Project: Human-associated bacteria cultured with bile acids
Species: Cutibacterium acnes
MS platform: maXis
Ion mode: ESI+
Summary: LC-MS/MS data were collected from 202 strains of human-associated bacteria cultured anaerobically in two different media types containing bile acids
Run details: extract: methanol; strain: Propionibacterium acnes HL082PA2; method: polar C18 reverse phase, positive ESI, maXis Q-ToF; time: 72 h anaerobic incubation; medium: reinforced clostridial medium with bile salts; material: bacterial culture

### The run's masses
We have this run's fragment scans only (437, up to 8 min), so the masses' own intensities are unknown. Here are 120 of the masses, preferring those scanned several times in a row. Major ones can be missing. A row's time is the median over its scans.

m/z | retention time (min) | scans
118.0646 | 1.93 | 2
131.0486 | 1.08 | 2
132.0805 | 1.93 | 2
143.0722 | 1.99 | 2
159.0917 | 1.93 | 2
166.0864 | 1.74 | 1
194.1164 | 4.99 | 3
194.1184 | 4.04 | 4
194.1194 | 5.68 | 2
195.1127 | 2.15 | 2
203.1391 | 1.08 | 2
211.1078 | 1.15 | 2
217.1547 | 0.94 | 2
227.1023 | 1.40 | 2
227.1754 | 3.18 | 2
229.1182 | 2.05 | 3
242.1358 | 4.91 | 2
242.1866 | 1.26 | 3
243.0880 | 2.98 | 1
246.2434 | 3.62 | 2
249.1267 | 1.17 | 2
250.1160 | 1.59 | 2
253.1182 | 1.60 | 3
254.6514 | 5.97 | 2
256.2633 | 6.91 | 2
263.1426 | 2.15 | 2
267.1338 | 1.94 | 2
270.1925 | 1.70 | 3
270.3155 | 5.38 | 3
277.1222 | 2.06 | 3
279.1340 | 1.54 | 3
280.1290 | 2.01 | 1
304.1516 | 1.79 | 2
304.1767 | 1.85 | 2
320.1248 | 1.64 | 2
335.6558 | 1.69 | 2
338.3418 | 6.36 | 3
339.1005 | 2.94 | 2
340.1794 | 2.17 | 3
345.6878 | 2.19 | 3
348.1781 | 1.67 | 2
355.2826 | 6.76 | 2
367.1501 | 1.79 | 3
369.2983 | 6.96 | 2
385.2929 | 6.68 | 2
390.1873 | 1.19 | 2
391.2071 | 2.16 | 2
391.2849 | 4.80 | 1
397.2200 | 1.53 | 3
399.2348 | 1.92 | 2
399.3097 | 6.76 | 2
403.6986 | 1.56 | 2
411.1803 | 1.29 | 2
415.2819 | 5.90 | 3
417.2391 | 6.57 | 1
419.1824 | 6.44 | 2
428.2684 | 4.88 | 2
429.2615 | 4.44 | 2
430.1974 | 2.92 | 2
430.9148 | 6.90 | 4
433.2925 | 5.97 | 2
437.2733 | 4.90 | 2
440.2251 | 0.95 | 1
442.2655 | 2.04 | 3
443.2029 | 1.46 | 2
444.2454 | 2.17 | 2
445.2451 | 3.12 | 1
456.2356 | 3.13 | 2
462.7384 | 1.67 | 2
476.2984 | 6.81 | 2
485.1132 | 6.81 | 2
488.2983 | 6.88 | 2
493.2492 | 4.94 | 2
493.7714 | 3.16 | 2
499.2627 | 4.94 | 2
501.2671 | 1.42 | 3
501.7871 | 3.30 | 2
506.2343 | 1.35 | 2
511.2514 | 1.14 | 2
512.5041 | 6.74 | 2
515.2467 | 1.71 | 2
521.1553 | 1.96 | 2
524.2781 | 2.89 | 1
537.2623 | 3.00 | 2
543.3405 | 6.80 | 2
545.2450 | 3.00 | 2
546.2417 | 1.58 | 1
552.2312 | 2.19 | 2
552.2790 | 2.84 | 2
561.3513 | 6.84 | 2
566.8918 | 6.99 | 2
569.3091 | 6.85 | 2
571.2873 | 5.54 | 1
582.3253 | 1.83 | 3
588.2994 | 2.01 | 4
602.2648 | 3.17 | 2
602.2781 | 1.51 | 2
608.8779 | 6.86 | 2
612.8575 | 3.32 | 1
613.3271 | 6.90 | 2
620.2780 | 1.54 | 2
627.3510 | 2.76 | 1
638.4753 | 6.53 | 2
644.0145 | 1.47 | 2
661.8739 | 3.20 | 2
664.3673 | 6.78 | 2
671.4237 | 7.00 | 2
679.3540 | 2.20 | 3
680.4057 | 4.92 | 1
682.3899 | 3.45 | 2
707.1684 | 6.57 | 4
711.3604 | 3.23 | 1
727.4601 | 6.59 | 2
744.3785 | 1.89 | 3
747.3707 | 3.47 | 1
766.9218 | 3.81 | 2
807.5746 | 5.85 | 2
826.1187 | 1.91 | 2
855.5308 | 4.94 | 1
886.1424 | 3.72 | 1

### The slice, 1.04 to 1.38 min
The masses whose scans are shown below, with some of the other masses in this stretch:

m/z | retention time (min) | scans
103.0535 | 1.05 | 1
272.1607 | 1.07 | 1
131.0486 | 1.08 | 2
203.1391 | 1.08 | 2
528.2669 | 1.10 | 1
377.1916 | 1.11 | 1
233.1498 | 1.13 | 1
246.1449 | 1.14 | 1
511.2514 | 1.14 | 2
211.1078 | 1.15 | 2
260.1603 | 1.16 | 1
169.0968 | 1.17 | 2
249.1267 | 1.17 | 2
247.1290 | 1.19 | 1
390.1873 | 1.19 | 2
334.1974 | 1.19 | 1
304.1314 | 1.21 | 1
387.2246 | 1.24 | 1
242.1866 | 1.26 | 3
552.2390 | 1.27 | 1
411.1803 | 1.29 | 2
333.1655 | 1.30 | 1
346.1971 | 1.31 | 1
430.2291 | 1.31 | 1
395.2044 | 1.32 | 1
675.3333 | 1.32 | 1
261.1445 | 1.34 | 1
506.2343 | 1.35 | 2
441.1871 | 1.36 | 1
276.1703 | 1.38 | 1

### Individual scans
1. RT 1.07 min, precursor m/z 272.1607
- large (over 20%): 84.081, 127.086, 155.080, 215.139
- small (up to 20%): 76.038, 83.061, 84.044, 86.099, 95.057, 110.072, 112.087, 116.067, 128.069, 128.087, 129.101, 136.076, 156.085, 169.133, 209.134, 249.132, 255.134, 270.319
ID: Tentatively Gly-Pro-Val, CC(C)C(NC(=O)C1CCCN1C(=O)CN)C(=O)O or a related isomer (C12H21N3O4, [M+H]+). Estimated probability 0.65.
Peak formulas, by exact mass:
  83.061 = C4H7N2+
  84.044 = C4H6NO+
  84.081 = C5H10N+
  110.072 = C5H8N3+
  112.087 = C5H10N3+
  127.086 = C6H11N2O+
  136.076 = C8H10NO+
  169.133 = C9H17N2O+
  215.139 = C10H19N2O3+ loss of C2H3NO
  255.134 = C12H19N2O4+ loss of NH3

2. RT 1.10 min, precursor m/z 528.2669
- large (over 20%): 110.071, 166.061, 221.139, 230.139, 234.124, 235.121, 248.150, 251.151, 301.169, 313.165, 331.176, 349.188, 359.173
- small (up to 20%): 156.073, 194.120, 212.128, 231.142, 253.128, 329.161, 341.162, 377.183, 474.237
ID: Ion C23H38N5O9+, likely [M+H]+ of C23H37N5O9; structure open. Estimated probability 0.80.
Peak formulas, by exact mass:
  110.071 = C5H8N3+
  166.061 = C7H8N3O2+
  212.128 = C11H18NO3+
  234.124 = C12H16N3O2+
  235.121 = C13H17NO3+•
  301.169 = C21H21N2+
  313.165 = C16H25O6+
  329.161 = C19H23NO4+•
  341.162 = C20H23NO4+•
  359.173 = C20H25NO5+•
  474.237 = C23H32N5O6+ loss of 3 H2O
Chance of each structure for C23H37N5O9 [M+H]+:
  CC(C)CC(NCC(=O)C(O)C(O)C(O)CO)C(=O)NC(Cc1cnc[nH]1)C(=O)N1CCCC1C(=O)O (in silico) (17%)
  CCC(C)C(NCC(=O)C(O)C(O)C(O)CO)C(=O)NC(Cc1cnc[nH]1)C(=O)N1CCCC1C(=O)O (in silico) (3%)
  none of these (80%)

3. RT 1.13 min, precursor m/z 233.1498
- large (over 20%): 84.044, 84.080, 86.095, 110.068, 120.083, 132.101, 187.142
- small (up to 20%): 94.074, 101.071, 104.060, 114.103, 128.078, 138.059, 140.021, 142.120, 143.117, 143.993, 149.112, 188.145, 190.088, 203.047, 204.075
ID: Ion C10H21N2O4+, likely [M+H]+ of C10H20N2O4; structure open.

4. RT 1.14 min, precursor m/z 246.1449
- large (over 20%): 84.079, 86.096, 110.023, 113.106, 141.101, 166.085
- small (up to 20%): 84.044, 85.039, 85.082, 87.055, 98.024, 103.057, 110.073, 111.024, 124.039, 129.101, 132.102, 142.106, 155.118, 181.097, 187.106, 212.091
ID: Tentatively Asn-Leu, CC(C)CC(NC(=O)C(N)CC(N)=O)C(=O)O or a related isomer (C10H19N3O4, [M+H]+). Estimated probability 0.62.
Peak formulas, by exact mass:
  84.044 = C4H6NO+
  85.039 = C3H5N2O+
  86.096 = C5H12N+
  87.055 = C3H7N2O+
  98.024 = C4H4NO2+
  110.023 = C5H4NO2+
  124.039 = C6H6NO2+
  132.102 = C6H14NO2+
  141.101 = C7H13N2O+
  155.118 = C8H15N2O+ loss of C2H5NO3
  181.097 = C9H13N2O2+

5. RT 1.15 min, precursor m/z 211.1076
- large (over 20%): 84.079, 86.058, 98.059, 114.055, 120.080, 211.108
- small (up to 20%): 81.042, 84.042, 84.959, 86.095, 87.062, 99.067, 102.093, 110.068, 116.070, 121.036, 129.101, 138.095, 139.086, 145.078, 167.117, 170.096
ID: Composition C10H15N2O3+; not identified further. This scan alone may not settle the call. Estimated probability 0.96.
Peak formulas, by exact mass:
  98.059 = C5H8NO+
  114.055 = C5H8NO2+ loss of C5H7NO
  116.070 = C5H10NO2+ loss of C5H5NO
  120.080 = C8H10N+ loss of C2H5NO3
  139.086 = C7H11N2O+ loss of C3H4O2
  167.117 = C9H15N2O+ loss of CO2
  211.108 = C10H15N2O3+ (precursor)
Chance of each structure for C10H14N2O3 [M+H]+:
  Cyclic-Pro-hyp, O=C1C2CC(O)CN2C(=O)C2CCCN12 (13%)
  none of these (87%)

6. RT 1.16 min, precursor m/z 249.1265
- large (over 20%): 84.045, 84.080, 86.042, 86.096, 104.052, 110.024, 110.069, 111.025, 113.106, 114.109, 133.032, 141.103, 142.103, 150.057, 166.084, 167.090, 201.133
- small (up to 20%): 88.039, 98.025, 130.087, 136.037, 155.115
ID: Ion formula probably C10H21N2O3S+. This scan alone may not settle the call.

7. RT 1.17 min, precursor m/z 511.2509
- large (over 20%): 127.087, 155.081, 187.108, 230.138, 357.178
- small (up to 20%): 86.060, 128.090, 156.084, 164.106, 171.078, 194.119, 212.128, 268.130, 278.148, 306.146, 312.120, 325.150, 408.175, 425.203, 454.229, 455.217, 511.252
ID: Tentatively CC(NC(=O)C1CCCN1C(=O)CNC(=O)C1CC(O)CN1C(=O)C1CCCN1C(=O)CN)C(=O)O or a related isomer (C22H34N6O8, [M+H]+). Estimated probability 0.69.
Peak formulas, by exact mass:
  86.060 = C4H8NO+
  127.087 = C6H11N2O+
  155.081 = C7H11N2O2+
  164.106 = C10H14NO+
  187.108 = C8H15N2O3+
  194.119 = C11H16NO2+
  212.128 = C11H18NO3+
  230.138 = C11H20NO4+
  268.130 = C12H18N3O4+
  306.146 = C15H20N3O4+
  312.120 = C13H18N3O6+
  325.150 = C14H21N4O5+
  357.178 = C15H25N4O6+
  408.175 = C19H26N3O7+
  425.203 = C19H29N4O7+ loss of C3H6N2O
  454.229 = C20H32N5O7+ loss of C2H3NO
  511.252 = C22H35N6O8+ (precursor)

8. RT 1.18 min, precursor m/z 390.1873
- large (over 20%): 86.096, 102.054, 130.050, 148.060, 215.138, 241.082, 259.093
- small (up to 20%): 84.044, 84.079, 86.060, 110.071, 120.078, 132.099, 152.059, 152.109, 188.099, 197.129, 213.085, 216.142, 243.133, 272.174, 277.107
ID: Tentatively Leu-Glu-Glu, CC(C)CC(N)C(=O)NC(CCC(=O)O)C(=O)NC(CCC(=O)O)C(=O)O or a related isomer (C16H27N3O8, [M+H]+). Estimated probability 0.52. Likely class: Polypeptides.
Peak formulas, by exact mass:
  84.044 = C4H6NO+
  86.060 = C4H8NO+
  86.096 = C5H12N+
  102.054 = C4H8NO2+
  110.071 = C5H8N3+
  130.050 = C5H8NO3+
  148.060 = C5H10NO4+
  197.129 = C10H17N2O2+
  215.138 = C10H19N2O3+
  241.082 = C10H13N2O5+
  243.133 = C11H19N2O4+
  259.093 = C10H15N2O6+
  277.107 = C15H17O5+
Chance of each structure for C16H27N3O8 [M+H]+:
  Leu-Glu-Glu, CC(C)CC(N)C(=O)NC(CCC(=O)O)C(=O)NC(CCC(=O)O)C(=O)O (40%)
  Ile-Glu-Glu, CCC(C)C(N)C(=O)NC(CCC(=O)O)C(=O)NC(CCC(=O)O)C(=O)O (6%)
  none of these (54%)

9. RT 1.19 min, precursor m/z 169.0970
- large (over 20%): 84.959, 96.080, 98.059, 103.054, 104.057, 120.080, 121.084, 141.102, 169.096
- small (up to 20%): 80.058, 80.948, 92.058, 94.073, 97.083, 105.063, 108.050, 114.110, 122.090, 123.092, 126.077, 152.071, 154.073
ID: Ion formula probably C8H13N2O2+.

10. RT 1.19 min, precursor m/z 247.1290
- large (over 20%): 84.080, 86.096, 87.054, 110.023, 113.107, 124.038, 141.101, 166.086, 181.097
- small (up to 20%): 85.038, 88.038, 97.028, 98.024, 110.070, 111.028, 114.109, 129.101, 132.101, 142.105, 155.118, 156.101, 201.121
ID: Tentatively aspartylleucine, CC(C)CC(NC(=O)C(N)CC(=O)O)C(=O)O or a related isomer (C10H18N2O5, [M+H]+). Estimated probability 0.58. Likely class: Carboxylic acids and derivatives.
Peak formulas, by exact mass:
  86.096 = C5H12N+
  97.028 = C5H5O2+
  98.024 = C4H4NO2+
  110.023 = C5H4NO2+
  113.107 = C6H13N2+
  124.038 = C6H6NO2+
  141.101 = C7H13N2O+
  155.118 = C8H15N2O+ loss of C2H4O4
  156.101 = C8H14NO2+ loss of C2H5NO3
  166.086 = C9H12NO2+
  181.097 = C9H13N2O2+

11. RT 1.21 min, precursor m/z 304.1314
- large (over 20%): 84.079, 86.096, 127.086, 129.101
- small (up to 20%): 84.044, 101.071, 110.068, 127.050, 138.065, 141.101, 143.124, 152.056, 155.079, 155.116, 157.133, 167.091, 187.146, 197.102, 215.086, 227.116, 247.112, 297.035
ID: Ion C12H22N3O4S+, likely [M+H]+ of C12H21N3O4S; structure open. This scan alone may not settle the call. Estimated probability 0.71.
Peak formulas, by exact mass:
  84.044 = C4H6NO+
  86.096 = C5H12N+
  101.071 = C4H9N2O+
  127.050 = C5H7N2O2+
  127.086 = C6H11N2O+
  129.101 = C6H13N2O+
  138.065 = C6H8N3O+
  141.101 = C7H13N2O+
  157.133 = C8H17N2O+
  215.086 = C9H15N2O2S+ loss of C3H7NO2
  247.112 = C10H19N2O3S+ loss of C2H3NO
Chance of each structure for C12H21N3O4S [M+H]+:
  Gly-Pro-Met, CSCCC(NC(=O)C1CCCN1C(=O)CN)C(=O)O (20%)
  none of these (80%)

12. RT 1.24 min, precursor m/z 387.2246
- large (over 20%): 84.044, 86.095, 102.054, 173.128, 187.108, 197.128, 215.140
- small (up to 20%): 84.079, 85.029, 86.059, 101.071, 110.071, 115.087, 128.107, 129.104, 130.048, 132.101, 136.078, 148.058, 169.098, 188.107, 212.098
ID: Ion formula probably C17H31N4O6+. Estimated probability 0.67.
Peak formulas, by exact mass:
  84.044 = C4H6NO+
  85.029 = C4H5O2+
  101.071 = C4H9N2O+
  110.071 = C5H8N3+
  115.087 = C5H11N2O+
  128.107 = C7H14NO+
  173.128 = C8H17N2O2+
  187.108 = C8H15N2O3+
  188.107 = C12H14NO+
  197.128 = C10H17N2O2+

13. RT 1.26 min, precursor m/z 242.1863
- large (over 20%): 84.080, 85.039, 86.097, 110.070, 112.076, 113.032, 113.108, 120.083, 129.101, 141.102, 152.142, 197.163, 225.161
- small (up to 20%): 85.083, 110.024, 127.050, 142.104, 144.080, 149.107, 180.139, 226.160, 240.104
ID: Composition C12H24N3O2+; not identified further. This scan alone may not settle the call. Estimated probability 0.90.
Peak formulas, by exact mass:
  85.039 = C3H5N2O+
  86.097 = C5H12N+
  110.024 = C5H4NO2+
  112.076 = C6H10NO+
  113.108 = C6H13N2+
  127.050 = C5H7N2O2+
  129.101 = C6H13N2O+
  141.102 = C7H13N2O+
  149.107 = C9H13N2+
  180.139 = C11H18NO+ loss of CH6N2O
  225.161 = C12H21N2O2+ loss of NH3
Chance of each structure for C12H23N3O2 [M+H]+:
  3-(4-aminobutyl)-6-(2-methylpropyl)piperazine-2,5-dione, CC(C)CC1NC(=O)C(CCCCN)NC1=O (12%)
  none of these (88%)

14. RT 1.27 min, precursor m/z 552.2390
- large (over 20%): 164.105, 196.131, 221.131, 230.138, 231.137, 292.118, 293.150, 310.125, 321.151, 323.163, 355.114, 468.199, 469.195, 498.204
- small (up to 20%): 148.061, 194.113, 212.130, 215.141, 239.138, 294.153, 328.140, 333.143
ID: Ion formula probably C22H38N3O13+. This scan alone may not settle the call. Estimated probability 0.74.
Peak formulas, by exact mass:
  148.061 = C5H10NO4+
  194.113 = C6H16N3O4+
  212.130 = C14H16N2+•
  215.141 = C13H17N3+•
  230.138 = C11H20NO4+
  239.138 = C12H19N2O3+
  292.118 = C15H18NO5+
  293.150 = C15H21N2O4+
  310.125 = C10H20N3O8+
  323.163 = C21H23O3+
  328.140 = C15H22NO7+
  333.143 = C14H23NO8+•
  468.199 = C21H30N3O9+
  498.204 = C19H34N2O13+•

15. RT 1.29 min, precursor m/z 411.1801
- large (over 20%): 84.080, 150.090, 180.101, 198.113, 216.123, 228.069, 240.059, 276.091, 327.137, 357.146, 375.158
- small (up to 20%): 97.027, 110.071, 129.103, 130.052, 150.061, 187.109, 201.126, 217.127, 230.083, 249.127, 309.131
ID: Ion C16H31N2O8S+, likely [M+H]+ of C16H30N2O8S; structure open. Estimated probability 0.84.
Peak formulas, by exact mass:
  84.080 = C5H10N+
  130.052 = C8H6N2+•
  150.090 = C9H12NO+
  180.101 = C10H14NO2+
  187.109 = C8H15N2O3+
  198.113 = C10H16NO3+
  201.126 = C14H17O+
  216.123 = C10H18NO4+
  249.127 = C10H21N2O3S+
  276.091 = C11H18NO5S+
  309.131 = C11H21N2O8+
  327.137 = C15H23N2O4S+
  357.146 = C16H25N2O5S+ loss of 3 H2O
  375.158 = C16H27N2O6S+ loss of 2 H2O
Chance of each structure for C16H30N2O8S [M+H]+:
  CSCCC(NC(=O)C(NCC(=O)C(O)C(O)C(O)CO)C(C)C)C(=O)O (in silico) (9%)
  CSCCC(NC(=O)C(NCC1(O)OCC(O)C(O)C1O)C(C)C)C(=O)O (in silico) (4%)
  none of these (87%)

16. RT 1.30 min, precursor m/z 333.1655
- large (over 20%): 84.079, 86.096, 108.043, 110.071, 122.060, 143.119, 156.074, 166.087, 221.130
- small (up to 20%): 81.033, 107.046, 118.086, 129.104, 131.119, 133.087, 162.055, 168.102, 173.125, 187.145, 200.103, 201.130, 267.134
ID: Ion formula probably C14H25N2O7+. This ion alone may not settle the call. Estimated probability 0.63.
Peak formulas, by exact mass:
  81.033 = C5H5O+
  86.096 = C5H12N+
  118.086 = C5H12NO2+
  122.060 = C7H8NO+
  131.119 = C6H15N2O+
  133.087 = C6H13O3+
  162.055 = C9H8NO2+
  166.087 = C9H12NO2+
  168.102 = C9H14NO2+
  187.145 = C9H19N2O2+
  221.130 = C12H17N2O2+
  267.134 = C13H19N2O4+

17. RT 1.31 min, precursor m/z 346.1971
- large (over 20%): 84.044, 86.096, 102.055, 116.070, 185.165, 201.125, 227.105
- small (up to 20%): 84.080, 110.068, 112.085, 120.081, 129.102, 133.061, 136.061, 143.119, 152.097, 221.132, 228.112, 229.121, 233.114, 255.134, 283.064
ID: Ion C15H28N3O6+, likely [M+H]+ of C15H27N3O6; structure open. Estimated probability 0.87.
Peak formulas, by exact mass:
  84.044 = C4H6NO+
  84.080 = C5H10N+
  86.096 = C5H12N+
  102.055 = C4H8NO2+
  116.070 = C5H10NO2+
  120.081 = C8H10N+
  129.102 = C6H13N2O+
  133.061 = C4H9N2O3+
  136.061 = C4H10NO4+
  185.165 = C10H21N2O+
  201.125 = C12H15N3+•
  227.105 = C13H13N3O+•
  228.112 = C13H14N3O+
  229.121 = C13H15N3O+•
  233.114 = C9H17N2O5+
  255.134 = C12H19N2O4+ loss of C3H9NO2

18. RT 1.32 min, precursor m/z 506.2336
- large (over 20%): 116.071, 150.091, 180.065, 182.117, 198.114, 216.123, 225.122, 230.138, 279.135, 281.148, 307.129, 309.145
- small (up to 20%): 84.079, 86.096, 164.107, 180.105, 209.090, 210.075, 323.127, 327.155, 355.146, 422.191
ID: Ion C21H36N3O11+, likely [M+H]+ of C21H35N3O11; structure open. Estimated probability 0.73.
Peak formulas, by exact mass:
  86.096 = C5H12N+
  116.071 = C5H10NO2+
  150.091 = C9H12NO+
  164.107 = C10H14NO+
  180.065 = C9H10NO3+
  182.117 = C10H16NO2+
  198.114 = C13H14N2+•
  210.075 = C10H12NO4+
  216.123 = C10H18NO4+
  225.122 = C11H17N2O3+
  230.138 = C11H20NO4+
  279.135 = C14H19N2O4+
  281.148 = C14H21N2O4+
  309.145 = C15H21N2O5+
  327.155 = C15H23N2O6+
  422.191 = C20H28N3O7+
Chance of each structure for C21H35N3O11 [M+H]+:
  CC(C)C(NCC(=O)C(O)C(O)C(O)CO)C(=O)NC(CCC(=O)O)C(=O)N1CCCC1C(=O)O (in silico) (13%)
  none of these (87%)

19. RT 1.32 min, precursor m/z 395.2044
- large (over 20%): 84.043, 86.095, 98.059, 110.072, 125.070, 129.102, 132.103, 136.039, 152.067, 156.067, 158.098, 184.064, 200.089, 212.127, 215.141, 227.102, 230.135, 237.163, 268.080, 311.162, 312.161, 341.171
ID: Mass differences fit 3 H2O to 341.171, C6H12O6 to 215.141. Fragments with one fitting formula: 129.102 C6H13N2O+. No confident formula. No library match.

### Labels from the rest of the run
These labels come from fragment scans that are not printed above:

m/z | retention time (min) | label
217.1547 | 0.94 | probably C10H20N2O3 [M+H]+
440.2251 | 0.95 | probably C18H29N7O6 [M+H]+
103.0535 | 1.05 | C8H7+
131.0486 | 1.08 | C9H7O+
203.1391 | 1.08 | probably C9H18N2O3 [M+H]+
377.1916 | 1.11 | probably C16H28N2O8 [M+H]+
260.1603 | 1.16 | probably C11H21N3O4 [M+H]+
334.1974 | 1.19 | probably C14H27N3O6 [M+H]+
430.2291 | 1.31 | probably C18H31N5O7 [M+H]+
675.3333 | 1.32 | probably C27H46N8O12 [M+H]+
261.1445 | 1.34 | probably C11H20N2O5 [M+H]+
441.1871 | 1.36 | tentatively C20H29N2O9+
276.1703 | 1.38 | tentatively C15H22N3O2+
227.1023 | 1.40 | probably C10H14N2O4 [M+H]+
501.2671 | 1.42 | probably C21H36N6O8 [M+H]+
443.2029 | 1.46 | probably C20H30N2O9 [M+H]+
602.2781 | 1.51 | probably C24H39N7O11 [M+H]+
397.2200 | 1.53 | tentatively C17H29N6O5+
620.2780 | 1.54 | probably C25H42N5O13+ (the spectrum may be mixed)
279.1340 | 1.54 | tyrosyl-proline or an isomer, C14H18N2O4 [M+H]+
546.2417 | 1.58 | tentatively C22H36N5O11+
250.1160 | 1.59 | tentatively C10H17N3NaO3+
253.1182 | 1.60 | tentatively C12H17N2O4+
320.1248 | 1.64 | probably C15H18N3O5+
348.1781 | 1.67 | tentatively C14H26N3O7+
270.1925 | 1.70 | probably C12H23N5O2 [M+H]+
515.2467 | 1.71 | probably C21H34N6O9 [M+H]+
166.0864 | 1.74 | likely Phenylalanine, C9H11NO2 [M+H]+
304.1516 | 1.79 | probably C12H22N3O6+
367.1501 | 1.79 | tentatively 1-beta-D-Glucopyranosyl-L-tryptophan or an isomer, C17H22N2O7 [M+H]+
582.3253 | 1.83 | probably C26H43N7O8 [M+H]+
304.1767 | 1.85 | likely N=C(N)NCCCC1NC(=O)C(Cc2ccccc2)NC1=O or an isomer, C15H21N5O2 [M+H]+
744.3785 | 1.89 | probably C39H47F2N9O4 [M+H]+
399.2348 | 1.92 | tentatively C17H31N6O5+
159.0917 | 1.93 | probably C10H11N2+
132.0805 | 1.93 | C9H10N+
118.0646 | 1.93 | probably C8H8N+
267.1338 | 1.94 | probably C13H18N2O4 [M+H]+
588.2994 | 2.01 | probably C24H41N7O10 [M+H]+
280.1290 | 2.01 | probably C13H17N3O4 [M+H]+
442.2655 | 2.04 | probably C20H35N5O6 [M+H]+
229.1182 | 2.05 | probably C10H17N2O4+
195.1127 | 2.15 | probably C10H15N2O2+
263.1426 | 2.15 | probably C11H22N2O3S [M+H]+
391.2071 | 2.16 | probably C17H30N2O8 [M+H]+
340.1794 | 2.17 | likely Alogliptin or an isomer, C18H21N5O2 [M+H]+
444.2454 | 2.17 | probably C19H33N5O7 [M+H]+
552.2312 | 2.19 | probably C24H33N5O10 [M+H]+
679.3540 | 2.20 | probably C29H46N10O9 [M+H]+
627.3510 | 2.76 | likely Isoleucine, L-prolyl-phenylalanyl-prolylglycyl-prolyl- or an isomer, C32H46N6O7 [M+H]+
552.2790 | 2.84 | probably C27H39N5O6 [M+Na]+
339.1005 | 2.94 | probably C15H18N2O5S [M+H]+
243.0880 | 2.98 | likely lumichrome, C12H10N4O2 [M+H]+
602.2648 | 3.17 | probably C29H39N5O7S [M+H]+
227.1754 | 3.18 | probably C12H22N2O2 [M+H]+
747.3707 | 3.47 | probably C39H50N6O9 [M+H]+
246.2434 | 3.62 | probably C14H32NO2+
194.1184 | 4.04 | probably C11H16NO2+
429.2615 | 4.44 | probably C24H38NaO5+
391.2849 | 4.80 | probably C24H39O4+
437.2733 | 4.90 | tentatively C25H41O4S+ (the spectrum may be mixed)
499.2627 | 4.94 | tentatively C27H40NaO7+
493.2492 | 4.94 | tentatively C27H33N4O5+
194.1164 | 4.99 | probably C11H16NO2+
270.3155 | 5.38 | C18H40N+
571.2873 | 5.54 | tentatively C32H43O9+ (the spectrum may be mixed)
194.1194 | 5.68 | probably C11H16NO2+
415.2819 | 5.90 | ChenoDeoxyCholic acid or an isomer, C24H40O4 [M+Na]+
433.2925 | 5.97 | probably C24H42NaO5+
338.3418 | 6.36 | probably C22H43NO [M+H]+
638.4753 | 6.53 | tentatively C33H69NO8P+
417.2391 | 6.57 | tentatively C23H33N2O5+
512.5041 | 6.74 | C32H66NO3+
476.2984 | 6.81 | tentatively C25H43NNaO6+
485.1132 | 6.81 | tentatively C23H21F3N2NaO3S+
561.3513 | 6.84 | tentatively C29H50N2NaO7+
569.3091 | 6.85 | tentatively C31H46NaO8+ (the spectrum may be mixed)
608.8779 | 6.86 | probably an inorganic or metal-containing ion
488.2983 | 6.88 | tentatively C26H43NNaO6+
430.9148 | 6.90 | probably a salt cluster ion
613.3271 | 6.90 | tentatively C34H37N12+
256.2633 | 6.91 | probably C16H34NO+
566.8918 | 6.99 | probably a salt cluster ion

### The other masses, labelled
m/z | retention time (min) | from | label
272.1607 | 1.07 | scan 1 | tentatively Gly-Pro-Val or an isomer, C12H21N3O4 [M+H]+
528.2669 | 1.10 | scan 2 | probably C23H37N5O9 [M+H]+
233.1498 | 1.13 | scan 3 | probably C10H20N2O4 [M+H]+
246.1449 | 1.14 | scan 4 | tentatively Asn-Leu or an isomer, C10H19N3O4 [M+H]+
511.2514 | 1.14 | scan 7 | tentatively CC(NC(=O)C1CCCN1C(=O)CNC(=O)C1CC(O)CN1C(=O)C1CCCN1C(=O)CN)C(=O)O or an isomer, C22H34N6O8 [M+H]+
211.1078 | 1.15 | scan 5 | probably C10H15N2O3+
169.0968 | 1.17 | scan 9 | tentatively C8H13N2O2+
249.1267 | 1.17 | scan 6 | tentatively C10H21N2O3S+
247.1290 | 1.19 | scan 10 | tentatively aspartylleucine or an isomer, C10H18N2O5 [M+H]+
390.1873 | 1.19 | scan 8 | tentatively Leu-Glu-Glu or an isomer, C16H27N3O8 [M+H]+
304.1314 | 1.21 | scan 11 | probably C12H21N3O4S [M+H]+
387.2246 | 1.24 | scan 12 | tentatively C17H31N4O6+
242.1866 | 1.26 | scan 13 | probably C12H24N3O2+
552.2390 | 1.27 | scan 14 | tentatively C22H38N3O13+
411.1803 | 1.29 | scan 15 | probably C16H30N2O8S [M+H]+
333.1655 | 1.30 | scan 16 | tentatively C14H25N2O7+
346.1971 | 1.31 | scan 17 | probably C15H27N3O6 [M+H]+
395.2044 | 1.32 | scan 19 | not assigned
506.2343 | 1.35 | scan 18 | probably C21H35N3O11 [M+H]+
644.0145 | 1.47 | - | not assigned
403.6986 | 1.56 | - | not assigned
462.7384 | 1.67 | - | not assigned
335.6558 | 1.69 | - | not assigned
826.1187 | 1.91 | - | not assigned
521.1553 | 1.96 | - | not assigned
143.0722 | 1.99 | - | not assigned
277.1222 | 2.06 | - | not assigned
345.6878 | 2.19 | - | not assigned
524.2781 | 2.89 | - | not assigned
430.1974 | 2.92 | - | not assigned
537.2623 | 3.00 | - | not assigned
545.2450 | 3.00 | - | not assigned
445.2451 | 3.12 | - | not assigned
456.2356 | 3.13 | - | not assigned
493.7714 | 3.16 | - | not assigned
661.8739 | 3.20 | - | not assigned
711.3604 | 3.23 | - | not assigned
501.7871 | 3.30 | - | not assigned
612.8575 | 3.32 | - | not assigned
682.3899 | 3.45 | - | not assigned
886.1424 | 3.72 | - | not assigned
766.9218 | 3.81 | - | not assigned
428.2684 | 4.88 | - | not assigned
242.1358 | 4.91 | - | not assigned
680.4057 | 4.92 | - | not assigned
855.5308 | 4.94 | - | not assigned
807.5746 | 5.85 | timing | probably [2M+Na]+ of the molecule that gives 415.2819 (ChenoDeoxyCholic acid or an isomer)
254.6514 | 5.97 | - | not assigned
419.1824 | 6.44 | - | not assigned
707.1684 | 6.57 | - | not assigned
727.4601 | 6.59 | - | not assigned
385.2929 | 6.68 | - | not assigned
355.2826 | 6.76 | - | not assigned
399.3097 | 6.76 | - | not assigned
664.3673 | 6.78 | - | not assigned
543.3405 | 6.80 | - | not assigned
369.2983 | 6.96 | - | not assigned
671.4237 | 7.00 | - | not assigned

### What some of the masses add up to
- At 5.90 min, 2 masses probably come from one molecule, ChenoDeoxyCholic acid or an isomer (C24H40O4): 415.2819 [M+Na]+ and 807.5746 [2M+Na]+.